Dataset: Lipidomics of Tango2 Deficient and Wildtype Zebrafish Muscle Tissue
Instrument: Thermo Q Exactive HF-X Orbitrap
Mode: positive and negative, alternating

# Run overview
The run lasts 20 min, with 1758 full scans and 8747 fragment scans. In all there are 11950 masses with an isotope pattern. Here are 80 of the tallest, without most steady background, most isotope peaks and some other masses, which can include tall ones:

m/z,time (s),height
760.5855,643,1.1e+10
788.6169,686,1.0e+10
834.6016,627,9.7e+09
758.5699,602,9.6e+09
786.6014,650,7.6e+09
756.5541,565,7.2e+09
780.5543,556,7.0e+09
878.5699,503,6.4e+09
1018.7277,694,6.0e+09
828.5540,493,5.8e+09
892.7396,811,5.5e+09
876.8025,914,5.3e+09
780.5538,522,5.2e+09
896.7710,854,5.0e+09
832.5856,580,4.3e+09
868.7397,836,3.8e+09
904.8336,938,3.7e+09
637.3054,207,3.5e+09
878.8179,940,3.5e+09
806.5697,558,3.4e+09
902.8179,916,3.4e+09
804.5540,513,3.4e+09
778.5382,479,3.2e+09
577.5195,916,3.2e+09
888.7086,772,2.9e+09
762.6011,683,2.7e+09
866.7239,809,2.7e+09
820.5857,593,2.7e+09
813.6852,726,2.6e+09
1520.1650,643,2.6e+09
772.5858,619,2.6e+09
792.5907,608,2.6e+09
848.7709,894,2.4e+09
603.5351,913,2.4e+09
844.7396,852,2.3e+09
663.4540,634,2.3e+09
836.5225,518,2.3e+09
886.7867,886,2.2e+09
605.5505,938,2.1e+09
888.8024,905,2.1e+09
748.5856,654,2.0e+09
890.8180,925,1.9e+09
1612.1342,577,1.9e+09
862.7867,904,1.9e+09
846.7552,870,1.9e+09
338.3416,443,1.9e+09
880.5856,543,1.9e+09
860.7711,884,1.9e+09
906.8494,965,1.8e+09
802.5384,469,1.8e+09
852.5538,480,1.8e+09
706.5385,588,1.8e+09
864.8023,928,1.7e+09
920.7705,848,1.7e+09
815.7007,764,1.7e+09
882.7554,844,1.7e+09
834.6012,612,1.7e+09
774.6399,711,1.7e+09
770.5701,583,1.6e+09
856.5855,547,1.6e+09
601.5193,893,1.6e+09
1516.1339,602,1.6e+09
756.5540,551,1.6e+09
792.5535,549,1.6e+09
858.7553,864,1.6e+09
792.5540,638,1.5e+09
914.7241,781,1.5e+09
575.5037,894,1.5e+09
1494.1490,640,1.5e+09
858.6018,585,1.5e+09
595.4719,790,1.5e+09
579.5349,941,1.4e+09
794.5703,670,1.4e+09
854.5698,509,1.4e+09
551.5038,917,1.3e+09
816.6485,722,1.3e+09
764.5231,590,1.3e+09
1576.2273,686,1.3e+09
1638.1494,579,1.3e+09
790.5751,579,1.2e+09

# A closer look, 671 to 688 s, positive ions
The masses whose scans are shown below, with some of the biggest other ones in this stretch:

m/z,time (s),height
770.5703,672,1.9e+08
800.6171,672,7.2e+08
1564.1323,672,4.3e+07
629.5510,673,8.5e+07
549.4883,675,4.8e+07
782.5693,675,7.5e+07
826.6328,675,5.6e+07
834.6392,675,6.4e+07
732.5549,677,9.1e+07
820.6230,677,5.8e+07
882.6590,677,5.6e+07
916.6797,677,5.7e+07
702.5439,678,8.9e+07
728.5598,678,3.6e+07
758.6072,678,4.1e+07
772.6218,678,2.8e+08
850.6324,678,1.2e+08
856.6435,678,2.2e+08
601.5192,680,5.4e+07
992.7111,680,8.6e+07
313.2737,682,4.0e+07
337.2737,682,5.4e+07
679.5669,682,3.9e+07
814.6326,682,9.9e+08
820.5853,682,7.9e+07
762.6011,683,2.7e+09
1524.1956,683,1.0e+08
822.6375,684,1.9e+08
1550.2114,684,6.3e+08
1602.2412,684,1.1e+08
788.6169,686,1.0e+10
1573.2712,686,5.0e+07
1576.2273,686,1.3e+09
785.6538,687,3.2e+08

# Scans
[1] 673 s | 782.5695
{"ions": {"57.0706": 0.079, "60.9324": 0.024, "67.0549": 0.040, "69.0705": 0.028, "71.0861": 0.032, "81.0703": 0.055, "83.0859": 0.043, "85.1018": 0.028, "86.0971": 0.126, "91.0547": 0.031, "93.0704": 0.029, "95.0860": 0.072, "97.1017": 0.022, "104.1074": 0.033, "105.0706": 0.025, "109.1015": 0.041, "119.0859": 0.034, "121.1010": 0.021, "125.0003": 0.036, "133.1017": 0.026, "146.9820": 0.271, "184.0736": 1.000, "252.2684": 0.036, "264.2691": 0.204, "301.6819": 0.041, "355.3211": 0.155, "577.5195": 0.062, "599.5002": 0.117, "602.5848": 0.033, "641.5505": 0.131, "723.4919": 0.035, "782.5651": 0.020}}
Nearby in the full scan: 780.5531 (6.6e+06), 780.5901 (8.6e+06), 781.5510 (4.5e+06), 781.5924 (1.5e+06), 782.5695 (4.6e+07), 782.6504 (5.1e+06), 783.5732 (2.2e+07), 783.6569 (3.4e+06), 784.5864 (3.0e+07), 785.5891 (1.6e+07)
Ion formula C42H82NNaO8P+; adduct and structure open. Another ion of the same compound would help confirm this.
Peaks: 57.0706: C4H9+; 67.0549: C5H7+; 81.0703: C6H9+; 83.0859: C6H11+; 86.0971: C5H12N+; 95.0860: C7H11+; 109.1015: C8H13+; 146.9820: C2H5NaO4P+; 264.2691: C18H34N+; 355.3211: C22H43O3+; 577.5195: C35H70NaO4+; 641.5505: C40H74NaO4+; 782.5651: C42H82NNaO8P+ precursor

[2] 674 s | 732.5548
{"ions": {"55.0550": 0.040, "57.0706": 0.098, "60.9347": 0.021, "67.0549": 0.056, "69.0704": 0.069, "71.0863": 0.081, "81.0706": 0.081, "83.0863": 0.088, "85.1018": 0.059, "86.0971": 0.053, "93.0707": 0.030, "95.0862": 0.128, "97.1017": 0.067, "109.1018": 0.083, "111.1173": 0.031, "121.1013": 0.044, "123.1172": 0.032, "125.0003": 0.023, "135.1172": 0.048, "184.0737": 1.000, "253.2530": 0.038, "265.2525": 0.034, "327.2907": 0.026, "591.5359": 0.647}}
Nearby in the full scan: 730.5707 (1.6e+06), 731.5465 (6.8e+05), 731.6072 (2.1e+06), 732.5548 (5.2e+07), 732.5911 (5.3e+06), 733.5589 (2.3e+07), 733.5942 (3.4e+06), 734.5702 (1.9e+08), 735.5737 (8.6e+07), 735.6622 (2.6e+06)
Ion formula C40H79NO8P+; adduct and structure open.
Peaks: 57.0706: C4H9+; 67.0549: C5H7+; 69.0704: C5H9+; 71.0863: C5H11+; 81.0706: C6H9+; 83.0863: C6H11+; 85.1018: C6H13+; 86.0971: C5H12N+; 95.0862: C7H11+; 97.1017: C7H13+; 109.1018: C8H13+; 121.1013: C9H13+; 135.1172: C10H15+; 184.0737: C5H15NO4P+; 591.5359: C38H71O4+

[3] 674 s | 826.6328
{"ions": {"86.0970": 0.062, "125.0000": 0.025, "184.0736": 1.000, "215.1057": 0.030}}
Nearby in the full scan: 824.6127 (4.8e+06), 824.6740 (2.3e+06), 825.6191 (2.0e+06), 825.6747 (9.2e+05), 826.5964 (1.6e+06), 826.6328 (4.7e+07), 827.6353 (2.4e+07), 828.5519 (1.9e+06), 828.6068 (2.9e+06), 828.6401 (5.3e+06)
Ion formula probably C47H89NO8P+.
Peaks: 86.0970: C5H12N+; 184.0736: C5H15NO4P+

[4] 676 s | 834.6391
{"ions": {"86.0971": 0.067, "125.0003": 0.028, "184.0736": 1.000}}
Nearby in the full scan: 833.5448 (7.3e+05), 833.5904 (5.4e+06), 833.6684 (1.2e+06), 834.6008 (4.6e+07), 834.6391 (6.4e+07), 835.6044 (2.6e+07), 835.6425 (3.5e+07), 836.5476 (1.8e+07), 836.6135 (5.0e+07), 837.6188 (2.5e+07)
Ion formula C49H89NO7P+; adduct and structure open.
Peaks: 86.0971: C5H12N+; 184.0736: C5H15NO4P+

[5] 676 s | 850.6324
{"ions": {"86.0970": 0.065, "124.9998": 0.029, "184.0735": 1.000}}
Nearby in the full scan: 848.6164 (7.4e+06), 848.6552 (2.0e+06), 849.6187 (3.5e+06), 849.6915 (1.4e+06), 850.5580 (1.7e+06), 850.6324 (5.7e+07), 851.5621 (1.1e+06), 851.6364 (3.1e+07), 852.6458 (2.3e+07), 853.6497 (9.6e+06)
Likely formula C49H88NO8P ([M+H]+, ion C49H89NO8P+). Class: Glycerophospholipids.
Peaks: 86.0970: C5H12N+; 184.0735: C5H15NO4P+

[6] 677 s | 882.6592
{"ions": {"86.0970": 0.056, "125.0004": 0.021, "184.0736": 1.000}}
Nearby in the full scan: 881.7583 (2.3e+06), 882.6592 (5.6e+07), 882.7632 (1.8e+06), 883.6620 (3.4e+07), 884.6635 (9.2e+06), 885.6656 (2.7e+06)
Probably PC 42:4;O, C50H92NO9P, as [M+H]+.
Peaks: 86.0970: C5H12N+; 184.0736: C5H15NO4P+

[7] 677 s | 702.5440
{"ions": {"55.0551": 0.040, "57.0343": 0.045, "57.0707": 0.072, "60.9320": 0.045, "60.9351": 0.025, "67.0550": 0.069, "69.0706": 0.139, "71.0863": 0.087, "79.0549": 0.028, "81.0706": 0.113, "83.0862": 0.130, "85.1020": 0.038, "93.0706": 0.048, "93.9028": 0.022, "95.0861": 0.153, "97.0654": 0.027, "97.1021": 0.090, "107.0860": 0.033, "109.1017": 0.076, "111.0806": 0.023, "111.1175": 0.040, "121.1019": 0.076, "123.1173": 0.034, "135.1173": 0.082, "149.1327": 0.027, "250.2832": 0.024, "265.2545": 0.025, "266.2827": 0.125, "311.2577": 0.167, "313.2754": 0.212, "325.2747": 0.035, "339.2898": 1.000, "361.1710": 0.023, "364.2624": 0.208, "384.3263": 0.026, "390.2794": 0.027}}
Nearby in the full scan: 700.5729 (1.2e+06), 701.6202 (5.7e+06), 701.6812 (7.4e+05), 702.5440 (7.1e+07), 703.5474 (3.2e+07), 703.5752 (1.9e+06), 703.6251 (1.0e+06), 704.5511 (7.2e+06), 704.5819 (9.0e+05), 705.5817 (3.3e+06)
Ion formula C39H77NO7P+; adduct and structure open.
Peaks: 55.0551: C4H7+; 57.0343: C3H5O+; 57.0707: C4H9+; 67.0550: C5H7+; 69.0706: C5H9+; 71.0863: C5H11+; 81.0706: C6H9+; 83.0862: C6H11+; 93.0706: C7H9+; 95.0861: C7H11+; 97.1021: C7H13+; 109.1017: C8H13+; 121.1019: C9H13+; 135.1173: C10H15+; 313.2754: C19H37O3+; 339.2898: C21H39O3+; 364.2624: C18H39NO4P+

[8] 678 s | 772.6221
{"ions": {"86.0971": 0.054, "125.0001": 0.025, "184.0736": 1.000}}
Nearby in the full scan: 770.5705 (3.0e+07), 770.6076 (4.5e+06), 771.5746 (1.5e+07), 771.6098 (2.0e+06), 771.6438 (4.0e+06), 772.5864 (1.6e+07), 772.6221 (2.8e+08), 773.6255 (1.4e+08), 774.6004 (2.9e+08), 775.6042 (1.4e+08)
[M+H]+ of PC O-36:2, C44H86NO7P.
Peaks: 86.0971: C5H12N+; 184.0736: C5H15NO4P+

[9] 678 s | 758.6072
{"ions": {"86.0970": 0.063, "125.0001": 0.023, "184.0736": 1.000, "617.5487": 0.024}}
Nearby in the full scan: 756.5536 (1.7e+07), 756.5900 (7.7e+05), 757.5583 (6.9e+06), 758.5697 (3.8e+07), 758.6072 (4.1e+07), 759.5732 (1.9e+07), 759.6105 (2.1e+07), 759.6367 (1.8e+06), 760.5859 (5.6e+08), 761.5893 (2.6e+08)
Ion formula C43H85NO7P+; adduct and structure open. Class: Glycerophospholipids.
Peaks: 86.0970: C5H12N+; 184.0736: C5H15NO4P+

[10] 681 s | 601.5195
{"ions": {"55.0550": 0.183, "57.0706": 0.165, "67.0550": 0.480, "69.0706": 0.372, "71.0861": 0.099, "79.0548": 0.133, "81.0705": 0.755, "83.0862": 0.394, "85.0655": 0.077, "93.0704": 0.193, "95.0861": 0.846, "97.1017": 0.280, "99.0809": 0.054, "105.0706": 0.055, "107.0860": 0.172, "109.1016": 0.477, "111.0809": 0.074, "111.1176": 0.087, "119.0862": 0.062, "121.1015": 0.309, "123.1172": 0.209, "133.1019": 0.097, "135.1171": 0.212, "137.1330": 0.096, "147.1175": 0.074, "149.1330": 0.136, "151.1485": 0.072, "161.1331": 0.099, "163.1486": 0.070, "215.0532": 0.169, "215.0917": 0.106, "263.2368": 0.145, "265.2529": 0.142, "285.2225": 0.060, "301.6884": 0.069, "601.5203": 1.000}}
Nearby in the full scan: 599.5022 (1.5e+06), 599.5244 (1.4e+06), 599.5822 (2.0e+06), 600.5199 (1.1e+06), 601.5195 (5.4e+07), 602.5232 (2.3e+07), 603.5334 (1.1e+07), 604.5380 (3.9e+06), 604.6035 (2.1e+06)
Likely formula C39H70O5 ([M+H-H2O]+, ion C39H69O4+). Class: Glycerolipids.
Peaks: 55.0550: C4H7+; 57.0706: C4H9+; 67.0550: C5H7+; 69.0706: C5H9+; 71.0861: C5H11+; 79.0548: C6H7+; 81.0705: C6H9+; 83.0862: C6H11+; 85.0655: C5H9O+; 93.0704: C7H9+; 95.0861: C7H11+; 97.1017: C7H13+; 99.0809: C6H11O+; 105.0706: C8H9+; 107.0860: C8H11+; 109.1016: C8H13+; 111.0809: C7H11O+; 111.1176: C8H15+; 119.0862: C9H11+; 121.1015: C9H13+; 123.1172: C9H15+; 133.1019: C10H13+; 135.1171: C10H15+; 137.1330: C10H17+; 147.1175: C11H15+; 149.1330: C11H17+; 151.1485: C11H19+; 161.1331: C12H17+; 163.1486: C12H19+; 265.2529: C18H33O+; 285.2225: C20H29O+; 601.5203: C39H69O4+ precursor

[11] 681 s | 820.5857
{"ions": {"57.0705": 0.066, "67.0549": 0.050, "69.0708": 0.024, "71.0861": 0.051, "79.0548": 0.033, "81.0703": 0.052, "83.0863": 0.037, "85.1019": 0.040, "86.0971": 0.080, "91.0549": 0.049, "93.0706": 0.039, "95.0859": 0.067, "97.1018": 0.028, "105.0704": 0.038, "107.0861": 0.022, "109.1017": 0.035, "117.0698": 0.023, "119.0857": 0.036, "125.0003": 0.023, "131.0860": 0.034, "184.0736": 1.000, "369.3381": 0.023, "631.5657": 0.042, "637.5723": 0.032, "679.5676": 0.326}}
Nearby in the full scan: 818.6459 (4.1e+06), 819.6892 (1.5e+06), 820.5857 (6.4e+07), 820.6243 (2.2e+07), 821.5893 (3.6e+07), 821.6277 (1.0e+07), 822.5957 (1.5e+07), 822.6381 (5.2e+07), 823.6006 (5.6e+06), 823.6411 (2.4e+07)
Ion formula C47H83NO8P+; adduct and structure open. Class: Glycerophospholipids. This scan alone may not settle the call.
Peaks: 57.0705: C4H9+; 67.0549: C5H7+; 71.0861: C5H11+; 81.0703: C6H9+; 86.0971: C5H12N+; 91.0549: C7H7+; 95.0859: C7H11+; 184.0736: C5H15NO4P+

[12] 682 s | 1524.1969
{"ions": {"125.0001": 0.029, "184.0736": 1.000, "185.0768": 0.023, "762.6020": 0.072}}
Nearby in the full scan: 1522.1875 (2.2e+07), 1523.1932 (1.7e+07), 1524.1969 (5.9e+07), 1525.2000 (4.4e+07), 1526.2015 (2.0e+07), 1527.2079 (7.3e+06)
Probably PC 34:0, C42H84NO8P, as [2M+H]+. Another ion of the same compound would help confirm this.
Peaks: 184.0736: C5H15NO4P+

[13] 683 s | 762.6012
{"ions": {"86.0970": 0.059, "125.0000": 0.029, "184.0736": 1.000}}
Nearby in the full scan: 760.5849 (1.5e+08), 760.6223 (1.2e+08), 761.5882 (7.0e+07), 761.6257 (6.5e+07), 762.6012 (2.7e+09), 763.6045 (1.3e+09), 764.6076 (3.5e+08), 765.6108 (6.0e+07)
Comes out with scan 12, and together they fit one molecule, C42H84NO8P, as [2M+H]+ there and [M+H]+ here. [M+H]+ of PC 34:0, C42H84NO8P.
Peaks: 86.0970: C5H12N+; 184.0736: C5H15NO4P+

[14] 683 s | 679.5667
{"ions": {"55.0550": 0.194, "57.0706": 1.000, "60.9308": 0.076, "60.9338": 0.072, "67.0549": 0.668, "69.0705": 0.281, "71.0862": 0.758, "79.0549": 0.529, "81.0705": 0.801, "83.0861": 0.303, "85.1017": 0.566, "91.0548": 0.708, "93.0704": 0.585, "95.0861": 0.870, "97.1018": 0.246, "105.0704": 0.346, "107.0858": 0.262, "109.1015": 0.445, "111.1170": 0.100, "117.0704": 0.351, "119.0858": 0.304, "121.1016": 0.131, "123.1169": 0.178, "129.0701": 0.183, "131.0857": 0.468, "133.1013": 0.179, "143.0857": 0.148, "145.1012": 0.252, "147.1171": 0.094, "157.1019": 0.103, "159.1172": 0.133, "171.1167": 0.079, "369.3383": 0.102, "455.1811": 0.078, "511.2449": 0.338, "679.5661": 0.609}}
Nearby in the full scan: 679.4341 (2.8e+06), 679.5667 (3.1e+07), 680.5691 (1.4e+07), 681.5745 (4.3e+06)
Likely formula C45H76O5 ([M+H-H2O]+, ion C45H75O4+).
Peaks: 55.0550: C4H7+; 57.0706: C4H9+; 67.0549: C5H7+; 69.0705: C5H9+; 71.0862: C5H11+; 79.0549: C6H7+; 81.0705: C6H9+; 83.0861: C6H11+; 85.1017: C6H13+; 91.0548: C7H7+; 93.0704: C7H9+; 95.0861: C7H11+; 97.1018: C7H13+; 105.0704: C8H9+; 107.0858: C8H11+; 109.1015: C8H13+; 111.1170: C8H15+; 117.0704: C9H9+; 119.0858: C9H11+; 121.1016: C9H13+; 123.1169: C9H15+; 129.0701: C10H9+; 131.0857: C10H11+; 133.1013: C10H13+; 143.0857: C11H11+; 145.1012: C11H13+; 147.1171: C11H15+; 157.1019: C12H13+; 159.1172: C12H15+; 171.1167: C13H15+; 369.3383: C23H45O3+; 679.5661: C45H75O4+ precursor

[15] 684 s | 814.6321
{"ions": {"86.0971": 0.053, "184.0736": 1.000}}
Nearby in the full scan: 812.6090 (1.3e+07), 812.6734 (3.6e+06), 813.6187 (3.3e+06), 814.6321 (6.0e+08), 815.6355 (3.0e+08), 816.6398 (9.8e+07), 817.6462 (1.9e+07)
[M+H]+ of PC 38:2, C46H88NO8P (rule-based lipid annotation).
Peaks: 86.0971: C5H12N+; 184.0736: C5H15NO4P+

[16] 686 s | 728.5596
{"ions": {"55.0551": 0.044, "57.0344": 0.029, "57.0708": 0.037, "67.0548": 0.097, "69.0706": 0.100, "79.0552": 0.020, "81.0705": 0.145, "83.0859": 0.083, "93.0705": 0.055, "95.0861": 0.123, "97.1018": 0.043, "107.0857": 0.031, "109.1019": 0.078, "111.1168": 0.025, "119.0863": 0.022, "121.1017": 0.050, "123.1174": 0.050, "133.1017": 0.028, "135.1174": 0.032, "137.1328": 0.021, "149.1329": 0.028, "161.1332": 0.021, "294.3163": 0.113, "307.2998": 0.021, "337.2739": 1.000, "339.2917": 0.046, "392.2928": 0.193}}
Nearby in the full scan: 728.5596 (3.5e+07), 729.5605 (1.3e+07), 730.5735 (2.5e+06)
Ion formula C41H79NO7P+; adduct and structure open.

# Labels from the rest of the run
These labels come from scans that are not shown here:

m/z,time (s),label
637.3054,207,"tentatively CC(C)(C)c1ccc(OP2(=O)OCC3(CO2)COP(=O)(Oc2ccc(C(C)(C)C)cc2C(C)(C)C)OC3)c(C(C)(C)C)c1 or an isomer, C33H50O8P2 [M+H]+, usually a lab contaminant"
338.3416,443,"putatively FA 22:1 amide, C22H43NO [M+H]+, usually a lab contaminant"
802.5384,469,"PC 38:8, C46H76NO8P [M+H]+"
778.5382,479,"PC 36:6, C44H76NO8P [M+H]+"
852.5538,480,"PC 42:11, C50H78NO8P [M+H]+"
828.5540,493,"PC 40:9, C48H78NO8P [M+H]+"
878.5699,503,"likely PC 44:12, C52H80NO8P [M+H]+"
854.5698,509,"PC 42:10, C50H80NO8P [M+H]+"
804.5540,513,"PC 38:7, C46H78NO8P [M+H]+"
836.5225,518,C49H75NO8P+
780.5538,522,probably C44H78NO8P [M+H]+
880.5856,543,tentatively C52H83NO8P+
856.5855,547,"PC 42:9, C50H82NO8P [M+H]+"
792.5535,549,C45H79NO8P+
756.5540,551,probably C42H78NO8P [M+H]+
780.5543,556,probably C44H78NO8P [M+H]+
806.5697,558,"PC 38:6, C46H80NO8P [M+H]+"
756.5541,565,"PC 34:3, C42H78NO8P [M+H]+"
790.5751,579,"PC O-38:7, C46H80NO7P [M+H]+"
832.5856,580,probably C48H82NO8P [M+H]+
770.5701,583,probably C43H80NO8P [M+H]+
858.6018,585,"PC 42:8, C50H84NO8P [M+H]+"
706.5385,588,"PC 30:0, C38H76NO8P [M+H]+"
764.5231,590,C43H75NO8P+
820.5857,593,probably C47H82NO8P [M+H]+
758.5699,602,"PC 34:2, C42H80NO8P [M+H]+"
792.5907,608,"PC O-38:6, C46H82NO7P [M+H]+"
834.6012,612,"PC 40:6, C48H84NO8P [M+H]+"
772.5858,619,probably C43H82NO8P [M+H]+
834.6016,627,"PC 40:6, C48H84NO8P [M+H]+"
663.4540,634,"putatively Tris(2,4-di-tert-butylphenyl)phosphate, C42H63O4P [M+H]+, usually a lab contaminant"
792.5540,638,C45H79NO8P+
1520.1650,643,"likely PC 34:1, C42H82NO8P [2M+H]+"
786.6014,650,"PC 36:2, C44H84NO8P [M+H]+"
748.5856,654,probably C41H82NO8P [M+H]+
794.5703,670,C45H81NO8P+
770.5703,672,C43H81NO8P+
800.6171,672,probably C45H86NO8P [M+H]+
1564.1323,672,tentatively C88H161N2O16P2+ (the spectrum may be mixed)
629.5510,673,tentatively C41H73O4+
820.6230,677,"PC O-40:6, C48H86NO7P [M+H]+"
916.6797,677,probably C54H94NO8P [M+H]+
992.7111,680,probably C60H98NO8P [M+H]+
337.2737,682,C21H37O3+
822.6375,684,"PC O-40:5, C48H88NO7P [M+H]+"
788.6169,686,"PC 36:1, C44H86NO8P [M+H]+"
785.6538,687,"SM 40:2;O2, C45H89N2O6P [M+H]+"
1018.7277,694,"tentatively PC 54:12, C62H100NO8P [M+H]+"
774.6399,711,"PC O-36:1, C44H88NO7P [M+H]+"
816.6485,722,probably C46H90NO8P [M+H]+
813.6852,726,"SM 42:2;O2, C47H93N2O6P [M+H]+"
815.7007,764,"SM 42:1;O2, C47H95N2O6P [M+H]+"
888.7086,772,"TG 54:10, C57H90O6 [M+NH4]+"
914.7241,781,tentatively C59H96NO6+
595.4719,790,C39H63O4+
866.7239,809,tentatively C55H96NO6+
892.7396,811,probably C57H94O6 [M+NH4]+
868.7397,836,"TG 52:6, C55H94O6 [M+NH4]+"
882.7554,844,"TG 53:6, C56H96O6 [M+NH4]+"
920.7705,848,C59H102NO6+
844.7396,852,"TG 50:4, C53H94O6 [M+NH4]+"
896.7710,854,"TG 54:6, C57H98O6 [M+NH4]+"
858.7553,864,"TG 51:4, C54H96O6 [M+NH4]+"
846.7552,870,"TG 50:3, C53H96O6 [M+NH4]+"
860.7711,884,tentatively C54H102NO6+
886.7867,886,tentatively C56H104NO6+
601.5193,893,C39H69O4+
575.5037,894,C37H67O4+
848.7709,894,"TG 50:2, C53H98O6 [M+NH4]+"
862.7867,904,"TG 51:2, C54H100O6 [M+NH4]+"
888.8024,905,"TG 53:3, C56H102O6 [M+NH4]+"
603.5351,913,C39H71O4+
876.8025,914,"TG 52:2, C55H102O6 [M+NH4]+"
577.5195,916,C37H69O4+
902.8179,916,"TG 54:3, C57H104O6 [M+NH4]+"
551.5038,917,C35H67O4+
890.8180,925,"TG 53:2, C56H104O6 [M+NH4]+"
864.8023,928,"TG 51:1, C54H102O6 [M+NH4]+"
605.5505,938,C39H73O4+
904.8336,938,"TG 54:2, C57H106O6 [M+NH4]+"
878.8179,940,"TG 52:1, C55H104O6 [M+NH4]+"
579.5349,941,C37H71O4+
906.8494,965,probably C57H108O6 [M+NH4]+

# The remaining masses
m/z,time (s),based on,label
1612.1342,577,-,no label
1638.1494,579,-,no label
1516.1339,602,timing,probably [2M+H]+ of the molecule that gives 758.5699 (PC 34:2)
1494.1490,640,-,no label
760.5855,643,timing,probably [M+H]+ of the molecule that gives 1520.1650 (likely PC 34:1)
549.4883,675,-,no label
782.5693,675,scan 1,probably C42H82NNaO8P+
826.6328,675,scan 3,tentatively C47H89NO8P+
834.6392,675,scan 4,C49H89NO7P+
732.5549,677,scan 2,C40H79NO8P+
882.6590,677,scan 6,"likely PC 42:4;O, C50H92NO9P [M+H]+"
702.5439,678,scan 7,C39H77NO7P+
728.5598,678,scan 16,probably C41H79NO7P+
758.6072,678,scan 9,C43H85NO7P+
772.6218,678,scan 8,"PC O-36:2, C44H86NO7P [M+H]+"
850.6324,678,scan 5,probably C49H88NO8P [M+H]+
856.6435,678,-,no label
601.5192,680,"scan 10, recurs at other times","probably C39H70O5 [M+H-H2O]+ (perhaps background, or a peak's tail)"
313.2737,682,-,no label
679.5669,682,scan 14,probably C45H76O5 [M+H-H2O]+
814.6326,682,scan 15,"PC 38:2, C46H88NO8P [M+H]+"
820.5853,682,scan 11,probably C47H83NO8P+
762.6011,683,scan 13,"PC 34:0, C42H84NO8P [M+H]+"
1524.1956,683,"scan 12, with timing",probably [2M+H]+ of the molecule that gives 762.6011 (PC 34:0)
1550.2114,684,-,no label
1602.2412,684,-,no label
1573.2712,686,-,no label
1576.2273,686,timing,probably [2M+H]+ of the molecule that gives 788.6169 (PC 36:1)

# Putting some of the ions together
- At 602 s, 2 masses probably come from one molecule, PC 34:2 (C42H80NO8P): 758.5699 [M+H]+ and 1516.1339 [2M+H]+.
- At 643 s, 2 masses probably come from one molecule, likely PC 34:1 (C42H82NO8P): 1520.1650 [2M+H]+ and 760.5855 [M+H]+.
- At 683 s, 2 masses probably come from one molecule, PC 34:0 (C42H84NO8P): 762.6011 [M+H]+ and 1524.1956 [2M+H]+.
- At 686 s, 2 masses probably come from one molecule, PC 36:1 (C44H86NO8P): 788.6169 [M+H]+ and 1576.2273 [2M+H]+.